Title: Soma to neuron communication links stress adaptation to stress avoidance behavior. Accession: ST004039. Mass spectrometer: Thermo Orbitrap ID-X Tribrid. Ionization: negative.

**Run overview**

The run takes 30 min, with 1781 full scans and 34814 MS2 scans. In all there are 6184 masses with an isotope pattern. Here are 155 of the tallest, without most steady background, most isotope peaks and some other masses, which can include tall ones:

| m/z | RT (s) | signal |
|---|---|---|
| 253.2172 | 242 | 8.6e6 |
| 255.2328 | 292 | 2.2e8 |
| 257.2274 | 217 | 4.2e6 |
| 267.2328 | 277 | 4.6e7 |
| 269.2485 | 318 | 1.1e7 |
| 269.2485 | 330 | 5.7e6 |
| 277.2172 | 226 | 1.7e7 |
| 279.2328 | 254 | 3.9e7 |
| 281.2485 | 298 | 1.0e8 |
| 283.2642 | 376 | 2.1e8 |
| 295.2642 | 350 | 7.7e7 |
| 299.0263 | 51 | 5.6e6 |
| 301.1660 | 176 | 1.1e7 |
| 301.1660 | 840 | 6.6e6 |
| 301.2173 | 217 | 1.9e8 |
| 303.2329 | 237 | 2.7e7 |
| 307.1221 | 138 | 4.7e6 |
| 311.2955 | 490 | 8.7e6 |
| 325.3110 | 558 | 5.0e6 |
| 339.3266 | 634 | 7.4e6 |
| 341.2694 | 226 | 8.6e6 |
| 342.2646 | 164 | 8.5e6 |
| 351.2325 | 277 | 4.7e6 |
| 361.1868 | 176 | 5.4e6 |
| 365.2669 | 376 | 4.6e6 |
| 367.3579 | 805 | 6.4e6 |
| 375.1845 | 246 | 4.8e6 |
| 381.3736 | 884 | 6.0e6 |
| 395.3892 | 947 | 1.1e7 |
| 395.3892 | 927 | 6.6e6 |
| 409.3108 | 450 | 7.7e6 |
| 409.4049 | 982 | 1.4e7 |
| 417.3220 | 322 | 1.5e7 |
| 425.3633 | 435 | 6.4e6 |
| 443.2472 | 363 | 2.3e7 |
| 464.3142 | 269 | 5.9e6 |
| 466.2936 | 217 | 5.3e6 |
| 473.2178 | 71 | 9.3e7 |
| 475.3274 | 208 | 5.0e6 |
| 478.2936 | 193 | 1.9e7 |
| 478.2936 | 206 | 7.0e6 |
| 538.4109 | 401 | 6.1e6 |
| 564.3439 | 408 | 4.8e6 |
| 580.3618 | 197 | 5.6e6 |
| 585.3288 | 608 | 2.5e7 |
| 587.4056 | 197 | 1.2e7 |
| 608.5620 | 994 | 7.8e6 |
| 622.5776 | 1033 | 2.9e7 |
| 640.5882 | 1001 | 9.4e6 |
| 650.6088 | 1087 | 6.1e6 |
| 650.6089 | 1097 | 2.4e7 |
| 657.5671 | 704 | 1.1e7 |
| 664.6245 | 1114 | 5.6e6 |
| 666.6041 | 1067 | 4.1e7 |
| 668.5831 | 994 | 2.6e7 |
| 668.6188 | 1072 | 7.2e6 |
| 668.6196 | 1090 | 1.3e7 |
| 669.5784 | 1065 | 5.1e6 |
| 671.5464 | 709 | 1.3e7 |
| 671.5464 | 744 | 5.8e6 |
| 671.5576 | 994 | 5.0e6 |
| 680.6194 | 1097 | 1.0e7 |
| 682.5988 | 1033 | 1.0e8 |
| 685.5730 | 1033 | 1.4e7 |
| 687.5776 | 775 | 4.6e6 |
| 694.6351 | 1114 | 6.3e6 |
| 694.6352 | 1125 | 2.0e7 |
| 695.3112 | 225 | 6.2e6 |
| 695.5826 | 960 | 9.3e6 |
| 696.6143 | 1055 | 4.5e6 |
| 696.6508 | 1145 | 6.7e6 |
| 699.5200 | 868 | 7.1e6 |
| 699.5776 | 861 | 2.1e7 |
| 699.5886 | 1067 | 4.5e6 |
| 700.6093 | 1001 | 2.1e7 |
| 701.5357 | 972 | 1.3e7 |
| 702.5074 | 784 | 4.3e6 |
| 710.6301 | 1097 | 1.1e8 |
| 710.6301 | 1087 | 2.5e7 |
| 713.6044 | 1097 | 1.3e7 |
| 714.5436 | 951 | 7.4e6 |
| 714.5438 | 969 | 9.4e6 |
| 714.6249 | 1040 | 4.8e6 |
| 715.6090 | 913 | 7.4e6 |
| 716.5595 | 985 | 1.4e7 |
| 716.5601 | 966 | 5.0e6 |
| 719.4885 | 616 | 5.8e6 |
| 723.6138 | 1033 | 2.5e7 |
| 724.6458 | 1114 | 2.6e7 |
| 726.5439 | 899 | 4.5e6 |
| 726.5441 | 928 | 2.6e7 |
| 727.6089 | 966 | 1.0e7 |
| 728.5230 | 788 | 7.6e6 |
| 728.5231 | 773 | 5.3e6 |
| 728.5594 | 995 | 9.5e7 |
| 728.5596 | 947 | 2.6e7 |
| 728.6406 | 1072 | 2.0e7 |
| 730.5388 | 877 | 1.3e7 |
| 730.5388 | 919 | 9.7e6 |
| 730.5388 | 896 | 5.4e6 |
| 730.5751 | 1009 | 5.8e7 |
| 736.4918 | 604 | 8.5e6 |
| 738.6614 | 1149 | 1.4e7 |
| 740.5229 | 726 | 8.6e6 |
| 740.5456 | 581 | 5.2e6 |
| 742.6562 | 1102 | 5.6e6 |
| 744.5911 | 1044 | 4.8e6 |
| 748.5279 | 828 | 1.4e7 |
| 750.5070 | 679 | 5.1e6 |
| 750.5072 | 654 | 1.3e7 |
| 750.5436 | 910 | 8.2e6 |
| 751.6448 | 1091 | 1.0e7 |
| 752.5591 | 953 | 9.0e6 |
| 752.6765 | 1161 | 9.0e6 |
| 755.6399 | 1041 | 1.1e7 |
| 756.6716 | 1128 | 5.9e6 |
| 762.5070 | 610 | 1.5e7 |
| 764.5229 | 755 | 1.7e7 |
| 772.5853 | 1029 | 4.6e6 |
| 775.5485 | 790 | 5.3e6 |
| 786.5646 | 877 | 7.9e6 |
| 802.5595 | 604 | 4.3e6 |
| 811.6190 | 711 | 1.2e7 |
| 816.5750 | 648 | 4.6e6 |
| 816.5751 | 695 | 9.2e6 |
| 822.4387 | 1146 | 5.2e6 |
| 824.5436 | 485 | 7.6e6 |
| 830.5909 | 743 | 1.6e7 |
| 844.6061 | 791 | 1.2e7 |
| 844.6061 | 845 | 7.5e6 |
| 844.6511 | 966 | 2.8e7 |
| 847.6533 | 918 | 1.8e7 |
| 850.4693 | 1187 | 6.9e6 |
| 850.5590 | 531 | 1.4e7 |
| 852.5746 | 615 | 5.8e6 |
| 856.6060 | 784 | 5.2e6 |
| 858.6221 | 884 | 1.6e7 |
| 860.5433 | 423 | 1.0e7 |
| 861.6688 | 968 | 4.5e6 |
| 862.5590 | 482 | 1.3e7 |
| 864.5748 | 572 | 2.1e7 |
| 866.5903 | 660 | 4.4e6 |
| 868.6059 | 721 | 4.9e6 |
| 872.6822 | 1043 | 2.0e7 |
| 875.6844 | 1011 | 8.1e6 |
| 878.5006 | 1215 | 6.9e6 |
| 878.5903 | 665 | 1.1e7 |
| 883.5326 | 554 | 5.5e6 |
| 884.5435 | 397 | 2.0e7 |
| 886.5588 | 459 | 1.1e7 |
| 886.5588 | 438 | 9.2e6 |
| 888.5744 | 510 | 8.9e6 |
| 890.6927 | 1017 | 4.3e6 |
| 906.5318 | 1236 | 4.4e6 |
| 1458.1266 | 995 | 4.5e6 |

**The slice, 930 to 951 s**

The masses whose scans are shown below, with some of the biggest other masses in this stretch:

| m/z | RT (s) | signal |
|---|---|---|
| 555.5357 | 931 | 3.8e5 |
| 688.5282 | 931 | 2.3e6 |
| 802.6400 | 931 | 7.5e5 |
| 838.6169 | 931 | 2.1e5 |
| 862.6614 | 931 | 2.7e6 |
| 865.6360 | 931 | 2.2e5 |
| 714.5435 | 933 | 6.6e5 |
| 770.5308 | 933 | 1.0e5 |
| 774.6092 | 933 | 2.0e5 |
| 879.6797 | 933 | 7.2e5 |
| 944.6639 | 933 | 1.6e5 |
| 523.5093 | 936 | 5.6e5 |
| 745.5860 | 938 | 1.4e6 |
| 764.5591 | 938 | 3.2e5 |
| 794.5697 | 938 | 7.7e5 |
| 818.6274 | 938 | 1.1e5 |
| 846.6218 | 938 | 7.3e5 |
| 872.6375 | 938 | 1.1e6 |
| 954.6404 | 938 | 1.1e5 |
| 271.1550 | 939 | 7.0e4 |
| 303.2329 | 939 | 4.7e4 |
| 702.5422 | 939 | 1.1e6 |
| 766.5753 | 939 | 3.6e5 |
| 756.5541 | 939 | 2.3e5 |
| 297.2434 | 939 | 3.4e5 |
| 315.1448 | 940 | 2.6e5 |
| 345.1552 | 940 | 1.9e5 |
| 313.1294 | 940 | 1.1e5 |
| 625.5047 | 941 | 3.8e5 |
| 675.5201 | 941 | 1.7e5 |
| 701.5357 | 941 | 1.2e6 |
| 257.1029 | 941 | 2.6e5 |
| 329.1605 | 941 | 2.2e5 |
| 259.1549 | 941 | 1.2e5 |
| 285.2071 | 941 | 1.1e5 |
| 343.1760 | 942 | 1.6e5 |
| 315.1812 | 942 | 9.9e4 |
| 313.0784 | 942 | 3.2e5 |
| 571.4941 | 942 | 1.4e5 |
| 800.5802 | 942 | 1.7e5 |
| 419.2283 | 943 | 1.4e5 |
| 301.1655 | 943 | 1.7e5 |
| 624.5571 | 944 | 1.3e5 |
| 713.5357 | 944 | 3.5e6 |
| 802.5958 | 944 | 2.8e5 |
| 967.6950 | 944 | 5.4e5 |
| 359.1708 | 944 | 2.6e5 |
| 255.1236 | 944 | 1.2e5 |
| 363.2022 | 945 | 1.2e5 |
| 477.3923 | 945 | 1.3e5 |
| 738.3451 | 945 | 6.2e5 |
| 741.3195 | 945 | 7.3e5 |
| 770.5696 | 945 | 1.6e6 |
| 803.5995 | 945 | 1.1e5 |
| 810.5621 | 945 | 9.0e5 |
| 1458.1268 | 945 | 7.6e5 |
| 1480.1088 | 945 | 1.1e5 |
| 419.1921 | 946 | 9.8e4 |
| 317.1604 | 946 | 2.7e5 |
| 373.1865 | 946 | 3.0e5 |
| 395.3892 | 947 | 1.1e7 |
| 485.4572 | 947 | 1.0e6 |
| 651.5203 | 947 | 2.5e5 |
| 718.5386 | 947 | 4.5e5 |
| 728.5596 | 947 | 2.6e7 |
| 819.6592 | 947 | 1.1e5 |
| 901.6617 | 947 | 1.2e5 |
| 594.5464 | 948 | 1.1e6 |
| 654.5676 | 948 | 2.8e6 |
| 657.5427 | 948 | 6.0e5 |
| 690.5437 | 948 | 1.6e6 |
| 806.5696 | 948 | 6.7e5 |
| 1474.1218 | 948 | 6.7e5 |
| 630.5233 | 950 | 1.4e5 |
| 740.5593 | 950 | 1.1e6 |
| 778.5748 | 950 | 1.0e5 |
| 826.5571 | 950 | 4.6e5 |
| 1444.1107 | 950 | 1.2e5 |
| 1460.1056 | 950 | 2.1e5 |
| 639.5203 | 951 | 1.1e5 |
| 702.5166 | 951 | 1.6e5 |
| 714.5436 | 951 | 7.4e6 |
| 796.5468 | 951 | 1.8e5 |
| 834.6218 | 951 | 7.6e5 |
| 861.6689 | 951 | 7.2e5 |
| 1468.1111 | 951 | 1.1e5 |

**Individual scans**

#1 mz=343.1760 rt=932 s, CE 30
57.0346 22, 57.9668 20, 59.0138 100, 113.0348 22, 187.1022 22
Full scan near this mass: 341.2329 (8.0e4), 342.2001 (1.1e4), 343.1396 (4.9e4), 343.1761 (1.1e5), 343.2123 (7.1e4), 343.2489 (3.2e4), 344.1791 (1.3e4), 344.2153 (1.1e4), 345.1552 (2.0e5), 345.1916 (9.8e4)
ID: Best ion formula, uncertain: C17H27O7-. Estimated probability 0.87. The spectrum may be mixed.
Fragment ions: 59.0138 = C2H3O2-; 57.0346 = C3H5O-

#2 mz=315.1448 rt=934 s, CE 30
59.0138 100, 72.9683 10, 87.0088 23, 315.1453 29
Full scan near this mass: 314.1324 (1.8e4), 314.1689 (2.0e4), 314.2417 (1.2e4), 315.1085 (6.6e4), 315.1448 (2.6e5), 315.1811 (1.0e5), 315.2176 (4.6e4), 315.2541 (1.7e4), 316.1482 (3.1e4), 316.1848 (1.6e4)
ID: The ion is C15H23O7-. A better scan would help confirm this. Estimated probability 0.96.
Fragment ions: 315.1453 = precursor; 87.0088 = C3H3O3-; 59.0138 = C2H3O2-

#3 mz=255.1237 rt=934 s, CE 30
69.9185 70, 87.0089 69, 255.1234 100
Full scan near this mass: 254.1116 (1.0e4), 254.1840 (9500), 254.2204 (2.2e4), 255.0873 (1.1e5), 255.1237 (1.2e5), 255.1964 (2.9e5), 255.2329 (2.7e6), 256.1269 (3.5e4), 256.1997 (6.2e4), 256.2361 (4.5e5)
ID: The ion is C13H19O5-. A better scan would help confirm this. The spectrum may be mixed.

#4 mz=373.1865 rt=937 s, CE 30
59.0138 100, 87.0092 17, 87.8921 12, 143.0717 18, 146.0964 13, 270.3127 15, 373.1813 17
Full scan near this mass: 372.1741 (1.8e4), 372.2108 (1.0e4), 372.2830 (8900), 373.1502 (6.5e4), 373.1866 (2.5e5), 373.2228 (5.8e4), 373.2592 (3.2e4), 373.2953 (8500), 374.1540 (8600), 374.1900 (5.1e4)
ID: The ion is C18H29O8-. Estimated probability 0.98.
Fragment ions: 143.0717 = C7H11O3-; 87.0092 = C3H3O3-; 59.0138 = C2H3O2-

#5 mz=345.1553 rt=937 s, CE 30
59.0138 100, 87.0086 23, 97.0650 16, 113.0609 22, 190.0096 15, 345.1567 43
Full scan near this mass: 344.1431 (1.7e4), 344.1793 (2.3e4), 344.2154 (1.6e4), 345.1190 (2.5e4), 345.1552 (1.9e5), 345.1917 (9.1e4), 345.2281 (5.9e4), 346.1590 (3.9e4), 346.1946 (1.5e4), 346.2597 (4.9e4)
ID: The ion is C16H25O8-. Estimated probability 0.92.
Fragment ions: 345.1567 = precursor; 113.0609 = C6H9O2-; 97.0650 = C6H9O-; 87.0086 = C3H3O3-; 59.0138 = C2H3O2-

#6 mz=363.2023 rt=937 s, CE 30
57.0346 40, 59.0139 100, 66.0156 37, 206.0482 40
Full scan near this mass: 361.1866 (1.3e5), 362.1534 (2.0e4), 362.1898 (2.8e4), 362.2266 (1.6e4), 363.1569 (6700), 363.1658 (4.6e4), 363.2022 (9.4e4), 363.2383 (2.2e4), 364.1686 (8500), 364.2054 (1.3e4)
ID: Best ion formula, uncertain: C17H31O8-. Estimated probability 0.60.
Fragment ions: 59.0139 = C2H3O2-; 57.0346 = C3H5O-

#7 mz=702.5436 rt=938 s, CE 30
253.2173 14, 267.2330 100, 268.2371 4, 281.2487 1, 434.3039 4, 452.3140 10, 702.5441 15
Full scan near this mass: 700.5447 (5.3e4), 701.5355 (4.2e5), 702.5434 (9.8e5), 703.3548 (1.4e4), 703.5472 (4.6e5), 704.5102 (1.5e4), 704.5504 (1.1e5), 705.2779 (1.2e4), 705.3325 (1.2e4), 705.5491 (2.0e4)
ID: The ion is C39H77NO7P-. Estimated probability 0.99.
Fragment ions: 702.5441 = precursor; 452.3140 = C22H47NO6P-; 434.3039 = C22H45NO5P-; 267.2330 = C17H31O2-; 253.2173 = C16H29O2-

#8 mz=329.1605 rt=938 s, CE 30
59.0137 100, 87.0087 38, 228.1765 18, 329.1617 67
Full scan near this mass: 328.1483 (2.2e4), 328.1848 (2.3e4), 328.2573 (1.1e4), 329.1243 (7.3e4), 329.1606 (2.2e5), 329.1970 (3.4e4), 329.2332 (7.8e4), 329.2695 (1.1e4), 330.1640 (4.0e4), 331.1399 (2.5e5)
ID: Best ion formula, uncertain: C16H25O7-. Estimated probability 0.72.
Fragment ions: 329.1617 = precursor; 87.0087 = C3H3O3-; 59.0137 = C2H3O2-

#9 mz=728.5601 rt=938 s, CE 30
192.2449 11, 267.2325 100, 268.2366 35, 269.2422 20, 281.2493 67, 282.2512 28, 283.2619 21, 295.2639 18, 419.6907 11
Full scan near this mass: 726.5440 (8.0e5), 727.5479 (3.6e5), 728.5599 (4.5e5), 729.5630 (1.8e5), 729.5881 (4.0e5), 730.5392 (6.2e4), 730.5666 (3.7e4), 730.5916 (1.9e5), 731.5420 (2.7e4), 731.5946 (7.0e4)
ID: Ion C41H79NO7P-, likely [M-H]- of C41H80NO7P; structure open. Estimated probability 0.79.
Fragment ions: 295.2639 = C19H35O2-; 281.2493 = C18H33O2-; 267.2325 = C17H31O2-

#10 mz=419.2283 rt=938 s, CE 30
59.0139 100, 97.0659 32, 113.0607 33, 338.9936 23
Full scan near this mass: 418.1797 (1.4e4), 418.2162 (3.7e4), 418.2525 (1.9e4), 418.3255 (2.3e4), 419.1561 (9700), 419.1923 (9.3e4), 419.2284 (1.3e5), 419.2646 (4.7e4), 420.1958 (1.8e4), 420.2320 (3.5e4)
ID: The ion is C20H35O9-. Estimated probability 0.94.
Fragment ions: 113.0607 = C6H9O2-; 97.0659 = C6H9O-; 59.0139 = C2H3O2-

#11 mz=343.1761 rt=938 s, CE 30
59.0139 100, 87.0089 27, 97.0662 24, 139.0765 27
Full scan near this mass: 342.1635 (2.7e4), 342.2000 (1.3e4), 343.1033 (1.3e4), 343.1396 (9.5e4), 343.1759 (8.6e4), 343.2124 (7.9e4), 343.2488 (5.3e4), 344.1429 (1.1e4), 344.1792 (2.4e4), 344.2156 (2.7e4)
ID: The ion is C17H27O7-. Estimated probability 0.96.
Fragment ions: 139.0765 = C8H11O2-; 97.0662 = C6H9O-; 87.0089 = C3H3O3-; 59.0139 = C2H3O2-

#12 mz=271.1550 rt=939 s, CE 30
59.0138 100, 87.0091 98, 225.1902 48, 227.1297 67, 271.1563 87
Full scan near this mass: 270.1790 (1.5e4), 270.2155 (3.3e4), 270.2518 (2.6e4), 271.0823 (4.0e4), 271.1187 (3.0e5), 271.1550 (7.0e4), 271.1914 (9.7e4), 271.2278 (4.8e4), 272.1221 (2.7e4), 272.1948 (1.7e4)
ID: The ion is C14H23O5-. Estimated probability 0.90.
Fragment ions: 271.1563 = precursor; 227.1297 = C12H19O4- (C2H4O lost); 87.0091 = C3H3O3- (C11H20O2 lost); 59.0138 = C2H3O2-

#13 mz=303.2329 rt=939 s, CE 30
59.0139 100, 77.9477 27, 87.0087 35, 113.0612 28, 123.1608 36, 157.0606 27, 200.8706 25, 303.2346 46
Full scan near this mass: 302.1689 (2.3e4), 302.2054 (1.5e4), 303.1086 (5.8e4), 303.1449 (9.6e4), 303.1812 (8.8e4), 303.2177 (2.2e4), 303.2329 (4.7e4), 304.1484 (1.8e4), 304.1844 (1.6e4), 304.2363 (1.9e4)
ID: The ion is C20H31O2-. A better scan would help confirm this. The spectrum may be mixed.

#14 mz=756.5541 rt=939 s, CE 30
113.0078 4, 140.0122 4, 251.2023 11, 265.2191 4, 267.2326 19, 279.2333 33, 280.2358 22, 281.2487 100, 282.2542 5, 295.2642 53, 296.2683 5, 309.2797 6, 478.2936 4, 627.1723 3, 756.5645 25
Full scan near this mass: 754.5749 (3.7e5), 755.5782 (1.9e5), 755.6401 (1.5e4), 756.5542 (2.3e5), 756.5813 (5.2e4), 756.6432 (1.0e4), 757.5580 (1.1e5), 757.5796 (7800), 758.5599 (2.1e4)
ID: phosphatidylethanolamine; PE 18:1_19:1; C42H80NO8P; [M-H]-.
Fragment ions: 478.2936 = C23H45NO7P-; 309.2797 = C20H37O2-; 295.2642 = C19H35O2-; 281.2487 = C18H33O2-; 279.2333 = C18H31O2-; 267.2326 = C17H31O2-; 251.2023 = C16H27O2-

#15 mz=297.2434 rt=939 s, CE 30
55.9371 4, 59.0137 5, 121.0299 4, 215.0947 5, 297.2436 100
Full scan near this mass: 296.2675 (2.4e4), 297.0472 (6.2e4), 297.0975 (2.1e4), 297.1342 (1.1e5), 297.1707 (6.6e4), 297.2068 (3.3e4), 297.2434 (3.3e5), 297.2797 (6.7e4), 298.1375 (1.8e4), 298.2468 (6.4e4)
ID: The ion is C18H33O3-. The spectrum may be mixed.

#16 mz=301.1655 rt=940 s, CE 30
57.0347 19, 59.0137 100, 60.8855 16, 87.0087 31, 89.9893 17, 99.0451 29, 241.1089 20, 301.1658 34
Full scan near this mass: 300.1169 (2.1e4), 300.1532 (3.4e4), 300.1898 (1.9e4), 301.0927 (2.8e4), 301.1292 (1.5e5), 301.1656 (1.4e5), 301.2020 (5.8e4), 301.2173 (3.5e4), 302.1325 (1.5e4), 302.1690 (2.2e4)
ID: The ion is C15H25O6-. Estimated probability 1.00.
Fragment ions: 301.1658 = precursor; 241.1089 = C12H17O5- (C3H8O lost); 99.0451 = C5H7O2-; 87.0087 = C3H3O3-; 59.0137 = C2H3O2-; 57.0347 = C3H5O-

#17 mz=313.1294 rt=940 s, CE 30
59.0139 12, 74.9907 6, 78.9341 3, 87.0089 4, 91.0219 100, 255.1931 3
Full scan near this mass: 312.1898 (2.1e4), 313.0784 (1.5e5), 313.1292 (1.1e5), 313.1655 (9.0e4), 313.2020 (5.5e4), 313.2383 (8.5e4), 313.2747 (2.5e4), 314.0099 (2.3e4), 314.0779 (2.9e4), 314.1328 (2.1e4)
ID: Best ion formula, uncertain: C15H21O7-. A better scan would help confirm this. Some main peaks are unassigned, so the spectrum may be mixed. The spectrum may be mixed.

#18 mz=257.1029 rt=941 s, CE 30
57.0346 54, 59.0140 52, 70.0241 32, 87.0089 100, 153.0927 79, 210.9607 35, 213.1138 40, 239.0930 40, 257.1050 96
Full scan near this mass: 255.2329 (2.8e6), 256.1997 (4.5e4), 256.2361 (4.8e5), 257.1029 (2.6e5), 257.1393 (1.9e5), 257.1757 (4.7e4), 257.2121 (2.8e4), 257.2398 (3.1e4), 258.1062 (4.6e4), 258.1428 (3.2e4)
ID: The ion is C12H17O6-. Estimated probability 0.99.
Fragment ions: 257.1050 = precursor; 239.0930 = C12H15O5- (H2O lost); 213.1138 = C11H17O4- (CO2 lost); 153.0927 = C9H13O2- (C3H4O4 lost); 87.0089 = C3H3O3- (C9H14O3 lost); 59.0140 = C2H3O2- (C10H14O4 lost); 57.0346 = C3H5O-

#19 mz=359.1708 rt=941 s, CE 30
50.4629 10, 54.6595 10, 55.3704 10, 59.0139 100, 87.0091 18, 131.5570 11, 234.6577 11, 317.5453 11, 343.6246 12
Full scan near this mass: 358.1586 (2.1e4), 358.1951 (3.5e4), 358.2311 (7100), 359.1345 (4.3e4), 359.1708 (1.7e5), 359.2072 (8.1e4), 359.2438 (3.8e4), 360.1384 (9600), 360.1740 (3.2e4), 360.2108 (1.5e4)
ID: The ion is C17H27O8-. Estimated probability 0.97.
Fragment ions: 87.0091 = C3H3O3-; 59.0139 = C2H3O2-

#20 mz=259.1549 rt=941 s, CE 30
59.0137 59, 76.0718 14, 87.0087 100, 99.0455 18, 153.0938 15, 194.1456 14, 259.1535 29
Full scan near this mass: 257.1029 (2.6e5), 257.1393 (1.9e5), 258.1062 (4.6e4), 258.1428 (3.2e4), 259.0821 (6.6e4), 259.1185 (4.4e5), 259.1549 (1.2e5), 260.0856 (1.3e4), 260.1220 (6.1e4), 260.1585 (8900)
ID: The ion is C13H23O5-. Estimated probability 1.00.
Fragment ions: 259.1535 = precursor; 99.0455 = C5H7O2- (C8H16O3 lost); 87.0087 = C3H3O3- (C10H20O2 lost); 59.0137 = C2H3O2-

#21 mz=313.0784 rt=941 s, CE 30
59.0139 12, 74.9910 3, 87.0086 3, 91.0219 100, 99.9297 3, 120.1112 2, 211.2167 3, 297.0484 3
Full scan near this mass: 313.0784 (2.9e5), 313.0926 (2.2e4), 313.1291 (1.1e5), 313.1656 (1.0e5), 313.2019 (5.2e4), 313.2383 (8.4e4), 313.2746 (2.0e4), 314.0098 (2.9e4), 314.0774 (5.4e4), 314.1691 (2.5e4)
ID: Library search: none. Tentative formulas, best first: C11H21O6S2-, score 0.74. If right, neutral C11H22O6S2, [M-H]-. If C11H21O6S2-: peaks explained: 91.0219 C3H7OS-, 59.0139 C2H3O2-. The spectrum may be mixed.

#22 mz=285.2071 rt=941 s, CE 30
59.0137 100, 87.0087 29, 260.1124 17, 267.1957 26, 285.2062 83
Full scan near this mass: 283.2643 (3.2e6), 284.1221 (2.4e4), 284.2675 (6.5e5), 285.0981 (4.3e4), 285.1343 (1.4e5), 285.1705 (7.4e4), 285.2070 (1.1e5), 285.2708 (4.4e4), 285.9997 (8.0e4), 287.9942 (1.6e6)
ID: The ion is C16H29O4-. Estimated probability 1.00.
Fragment ions: 285.2062 = precursor; 267.1957 = C16H27O3- (H2O lost); 87.0087 = C3H3O3- (C13H26O lost); 59.0137 = C2H3O2-

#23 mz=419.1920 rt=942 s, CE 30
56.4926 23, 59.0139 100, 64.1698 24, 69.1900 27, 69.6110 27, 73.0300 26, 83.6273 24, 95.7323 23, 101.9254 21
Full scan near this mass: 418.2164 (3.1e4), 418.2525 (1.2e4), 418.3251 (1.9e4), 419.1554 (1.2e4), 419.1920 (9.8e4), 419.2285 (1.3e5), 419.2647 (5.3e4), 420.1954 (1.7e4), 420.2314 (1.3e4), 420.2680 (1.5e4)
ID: The ion is C19H31O10-. Some main peaks are unassigned, so the spectrum may be mixed. The spectrum may be mixed.

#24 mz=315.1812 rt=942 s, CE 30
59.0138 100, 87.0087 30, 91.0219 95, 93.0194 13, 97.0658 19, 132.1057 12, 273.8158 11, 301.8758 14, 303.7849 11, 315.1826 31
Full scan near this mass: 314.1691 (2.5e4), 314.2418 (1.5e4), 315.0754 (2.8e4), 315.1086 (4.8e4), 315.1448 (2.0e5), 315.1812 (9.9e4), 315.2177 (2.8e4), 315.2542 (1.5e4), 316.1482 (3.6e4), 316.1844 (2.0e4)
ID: The ion is C16H27O6-. A better scan would help confirm this. Estimated probability 0.97. The spectrum may be mixed.
Fragment ions: 315.1826 = precursor; 97.0658 = C6H9O-; 93.0194 = C2H5O4-; 87.0087 = C3H3O3-; 59.0138 = C2H3O2-

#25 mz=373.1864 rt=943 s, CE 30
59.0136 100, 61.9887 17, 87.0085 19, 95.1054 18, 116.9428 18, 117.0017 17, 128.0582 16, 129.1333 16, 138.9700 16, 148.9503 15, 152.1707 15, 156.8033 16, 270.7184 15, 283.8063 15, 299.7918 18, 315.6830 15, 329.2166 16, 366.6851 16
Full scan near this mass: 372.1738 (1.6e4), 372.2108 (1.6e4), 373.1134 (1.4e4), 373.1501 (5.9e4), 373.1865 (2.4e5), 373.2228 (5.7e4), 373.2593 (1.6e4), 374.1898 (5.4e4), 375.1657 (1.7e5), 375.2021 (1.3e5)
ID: Best ion formula, uncertain: C18H29O8-. Some main peaks are unassigned, so the spectrum may be mixed.

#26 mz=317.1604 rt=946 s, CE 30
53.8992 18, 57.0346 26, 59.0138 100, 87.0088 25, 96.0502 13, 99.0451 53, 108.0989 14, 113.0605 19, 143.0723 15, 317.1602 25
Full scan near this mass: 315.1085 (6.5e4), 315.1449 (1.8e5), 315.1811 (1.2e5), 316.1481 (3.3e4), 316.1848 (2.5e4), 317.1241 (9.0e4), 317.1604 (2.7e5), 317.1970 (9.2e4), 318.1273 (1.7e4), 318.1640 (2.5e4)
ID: The ion is C15H25O7-. Estimated probability 0.92.
Fragment ions: 317.1602 = precursor; 143.0723 = C7H11O3- (C8H14O4 lost); 113.0605 = C6H9O2-; 99.0451 = C5H7O2-; 87.0088 = C3H3O3-; 59.0138 = C2H3O2-; 57.0346 = C3H5O-

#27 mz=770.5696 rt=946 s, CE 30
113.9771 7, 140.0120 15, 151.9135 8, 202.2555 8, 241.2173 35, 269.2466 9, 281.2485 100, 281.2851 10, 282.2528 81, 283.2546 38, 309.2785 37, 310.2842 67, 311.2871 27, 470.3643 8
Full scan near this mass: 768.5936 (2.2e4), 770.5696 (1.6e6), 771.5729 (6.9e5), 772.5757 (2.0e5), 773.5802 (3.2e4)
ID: PE 18:1_20:1, C43H82NO8P, [M-H]-; phosphatidylethanolamine by its class-specific fragments. Double-bond positions are not determined.
Fragment ions: 281.2851 = C19H37O-; 281.2485 = C18H33O2-; 241.2173 = C15H29O2-; 140.0120 = C2H7NO4P-

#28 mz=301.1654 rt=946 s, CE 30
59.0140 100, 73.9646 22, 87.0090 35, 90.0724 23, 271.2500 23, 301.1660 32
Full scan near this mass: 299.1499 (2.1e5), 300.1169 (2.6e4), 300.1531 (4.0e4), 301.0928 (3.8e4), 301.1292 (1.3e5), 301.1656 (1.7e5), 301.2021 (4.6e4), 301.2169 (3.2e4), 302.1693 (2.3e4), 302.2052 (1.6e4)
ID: The ion is C15H25O6-. Estimated probability 0.98.
Fragment ions: 301.1660 = precursor; 87.0090 = C3H3O3-; 59.0140 = C2H3O2-

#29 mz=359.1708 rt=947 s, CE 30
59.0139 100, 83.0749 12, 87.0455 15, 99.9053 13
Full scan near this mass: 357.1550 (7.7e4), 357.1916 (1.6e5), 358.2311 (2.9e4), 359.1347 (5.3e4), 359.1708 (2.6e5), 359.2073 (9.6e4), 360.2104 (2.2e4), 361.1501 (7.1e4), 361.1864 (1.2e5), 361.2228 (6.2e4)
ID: The ion is C17H27O8-. Estimated probability 0.94.
Fragment ions: 87.0455 = C4H7O2-; 59.0139 = C2H3O2-

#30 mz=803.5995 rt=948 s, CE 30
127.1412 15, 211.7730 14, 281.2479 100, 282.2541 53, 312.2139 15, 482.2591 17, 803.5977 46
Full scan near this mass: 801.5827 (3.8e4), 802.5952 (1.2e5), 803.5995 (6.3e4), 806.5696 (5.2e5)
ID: Best ion formula, uncertain: C44H85NO9P-. What was isolated is the M+1 isotope of that ion.

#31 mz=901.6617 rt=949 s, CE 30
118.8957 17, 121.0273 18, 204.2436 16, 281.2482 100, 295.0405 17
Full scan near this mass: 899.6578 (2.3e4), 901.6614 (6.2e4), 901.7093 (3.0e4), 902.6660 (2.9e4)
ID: Best ion formula, uncertain: C47H95N2NaO10P-. Another ion of the same compound would help confirm this. Estimated probability 0.70.
Fragment ions: 281.2482 = C18H33O2-; 121.0273 = C5H6NaO2-

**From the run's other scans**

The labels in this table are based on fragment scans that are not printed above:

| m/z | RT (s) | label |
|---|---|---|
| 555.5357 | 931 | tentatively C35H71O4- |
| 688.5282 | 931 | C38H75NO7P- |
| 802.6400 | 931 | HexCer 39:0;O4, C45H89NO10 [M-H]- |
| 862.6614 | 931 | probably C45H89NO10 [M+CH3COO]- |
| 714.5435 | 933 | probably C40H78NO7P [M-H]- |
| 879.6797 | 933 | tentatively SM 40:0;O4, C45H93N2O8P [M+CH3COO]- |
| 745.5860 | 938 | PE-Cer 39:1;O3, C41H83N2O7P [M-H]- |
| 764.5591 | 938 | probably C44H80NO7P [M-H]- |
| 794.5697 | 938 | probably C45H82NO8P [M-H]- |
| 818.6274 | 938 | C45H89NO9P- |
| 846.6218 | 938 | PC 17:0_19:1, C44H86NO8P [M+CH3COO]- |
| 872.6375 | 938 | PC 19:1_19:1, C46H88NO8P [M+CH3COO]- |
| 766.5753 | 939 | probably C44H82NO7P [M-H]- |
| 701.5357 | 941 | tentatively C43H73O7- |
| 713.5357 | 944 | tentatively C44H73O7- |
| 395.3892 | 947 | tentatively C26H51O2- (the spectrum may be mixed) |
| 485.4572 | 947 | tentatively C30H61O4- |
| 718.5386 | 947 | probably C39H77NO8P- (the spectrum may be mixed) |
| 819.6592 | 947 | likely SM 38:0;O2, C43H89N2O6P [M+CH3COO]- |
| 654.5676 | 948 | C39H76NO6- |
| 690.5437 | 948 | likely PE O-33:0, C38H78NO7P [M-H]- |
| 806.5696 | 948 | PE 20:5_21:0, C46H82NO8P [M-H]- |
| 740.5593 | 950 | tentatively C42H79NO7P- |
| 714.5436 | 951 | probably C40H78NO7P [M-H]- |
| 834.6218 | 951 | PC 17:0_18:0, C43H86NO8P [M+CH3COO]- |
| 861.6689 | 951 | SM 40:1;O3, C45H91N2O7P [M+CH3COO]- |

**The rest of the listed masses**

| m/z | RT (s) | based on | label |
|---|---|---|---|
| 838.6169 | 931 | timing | probably [M+Cl]- of the molecule that gives 802.6400 (HexCer 39:0;O4) |
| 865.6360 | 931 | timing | probably [M+NO3]- of the molecule that gives 802.6400 (HexCer 39:0;O4) |
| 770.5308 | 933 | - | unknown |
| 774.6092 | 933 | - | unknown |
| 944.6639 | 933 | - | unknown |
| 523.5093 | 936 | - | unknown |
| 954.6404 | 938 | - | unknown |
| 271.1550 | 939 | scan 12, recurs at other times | C14H23O5- (perhaps background, or a peak's tail) |
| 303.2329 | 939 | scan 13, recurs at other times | probably C20H31O2- (the spectrum may be mixed) (perhaps background, or a peak's tail) |
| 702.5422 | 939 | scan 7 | C39H77NO7P- |
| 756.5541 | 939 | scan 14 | PE 18:1_19:1, C42H80NO8P [M-H]- |
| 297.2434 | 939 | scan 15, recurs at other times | probably C18H33O3- (the spectrum may be mixed) (perhaps background, or a peak's tail) |
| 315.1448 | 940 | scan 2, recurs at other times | probably C15H23O7- (perhaps background, or a peak's tail) |
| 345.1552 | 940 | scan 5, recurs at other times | C16H25O8- (perhaps background, or a peak's tail) |
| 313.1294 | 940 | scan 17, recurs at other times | tentatively C15H21O7- (the spectrum may be mixed) (perhaps background, or a peak's tail) |
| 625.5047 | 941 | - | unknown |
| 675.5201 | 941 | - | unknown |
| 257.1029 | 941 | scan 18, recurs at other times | C12H17O6- (perhaps background, or a peak's tail) |
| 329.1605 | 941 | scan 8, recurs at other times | tentatively C16H25O7- (perhaps background, or a peak's tail) |
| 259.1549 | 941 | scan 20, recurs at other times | C13H23O5- (perhaps background, or a peak's tail) |
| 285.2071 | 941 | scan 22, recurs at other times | C16H29O4- (perhaps background, or a peak's tail) |
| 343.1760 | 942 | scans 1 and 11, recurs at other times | tentatively C17H27O7- (the spectrum may be mixed) (perhaps background, or a peak's tail) |
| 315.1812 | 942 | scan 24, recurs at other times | probably C16H27O6- (the spectrum may be mixed) (perhaps background, or a peak's tail) |
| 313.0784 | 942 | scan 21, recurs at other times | unknown (perhaps background, or a peak's tail) |
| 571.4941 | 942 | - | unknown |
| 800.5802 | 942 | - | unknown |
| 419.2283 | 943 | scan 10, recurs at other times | C20H35O9- (perhaps background, or a peak's tail) |
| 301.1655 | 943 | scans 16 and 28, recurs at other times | C15H25O6- (perhaps background, or a peak's tail) |
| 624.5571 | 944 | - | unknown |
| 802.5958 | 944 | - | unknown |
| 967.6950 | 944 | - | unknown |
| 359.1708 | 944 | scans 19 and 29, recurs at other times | C17H27O8- (perhaps background, or a peak's tail) |
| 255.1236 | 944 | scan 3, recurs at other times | probably C13H19O5- (the spectrum may be mixed) (perhaps background, or a peak's tail) |
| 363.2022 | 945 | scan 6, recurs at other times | tentatively C17H31O8- (perhaps background, or a peak's tail) |
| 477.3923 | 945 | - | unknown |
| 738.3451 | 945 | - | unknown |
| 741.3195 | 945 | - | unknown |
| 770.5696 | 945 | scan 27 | PE 18:1_20:1, C43H82NO8P [M-H]- |
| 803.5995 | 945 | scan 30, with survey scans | probably an isotope peak of 802.5958 |
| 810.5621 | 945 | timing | probably [M-H+CH3COONa]- of the molecule that gives 728.5596 (C41H80NO7P) |
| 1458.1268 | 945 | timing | probably [2M-H]- of the molecule that gives 728.5596 (C41H80NO7P) |
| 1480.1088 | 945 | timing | probably [2M+Na-2H]- of the molecule that gives 728.5596 (C41H80NO7P) |
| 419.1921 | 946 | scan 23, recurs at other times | probably C19H31O10- (the spectrum may be mixed) (perhaps background, or a peak's tail) |
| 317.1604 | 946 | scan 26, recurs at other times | C15H25O7- (perhaps background, or a peak's tail) |
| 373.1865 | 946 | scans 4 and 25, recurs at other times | C18H29O8- (perhaps background, or a peak's tail) |
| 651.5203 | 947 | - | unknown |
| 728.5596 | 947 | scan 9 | probably C41H80NO7P [M-H]- |
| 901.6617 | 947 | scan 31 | tentatively C47H95N2NaO10P- |
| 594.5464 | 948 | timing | probably [M-H]- of the molecule that gives 654.5676 (C37H73NO4) |
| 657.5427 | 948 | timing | probably [M+NO3]- of the molecule that gives 654.5676 (C37H73NO4) |
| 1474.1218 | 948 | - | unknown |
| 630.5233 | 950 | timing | probably [M+Cl]- of the molecule that gives 654.5676 (C37H73NO4) |
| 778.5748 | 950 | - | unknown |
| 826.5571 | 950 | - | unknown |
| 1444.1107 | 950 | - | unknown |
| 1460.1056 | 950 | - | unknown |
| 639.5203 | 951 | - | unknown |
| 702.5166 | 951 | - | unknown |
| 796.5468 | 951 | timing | probably [M-H+CH3COONa]- of the molecule that gives 714.5436 (C40H78NO7P) |
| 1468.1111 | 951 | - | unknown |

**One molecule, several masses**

- At 931 s, 3 masses probably come from one molecule, HexCer 39:0;O4 (C45H89NO10): 802.6400 [M-H]-, 838.6169 [M+Cl]- and 865.6360 [M+NO3]-.
- At 947 s, 4 masses probably come from one molecule, C41H80NO7P: 728.5596 [M-H]-, 810.5621 [M-H+CH3COONa]-, 1458.1268 [2M-H]- and 1480.1088 [2M+Na-2H]-.
- At 948 s, 4 masses probably come from one molecule, C37H73NO4: 654.5676 [M+CH3COO]-, 594.5464 [M-H]-, 630.5233 [M+Cl]- and 657.5427 [M+NO3]-.
- At 951 s, 2 masses probably come from one molecule, C40H78NO7P: 714.5436 [M-H]- and 796.5468 [M-H+CH3COONa]-.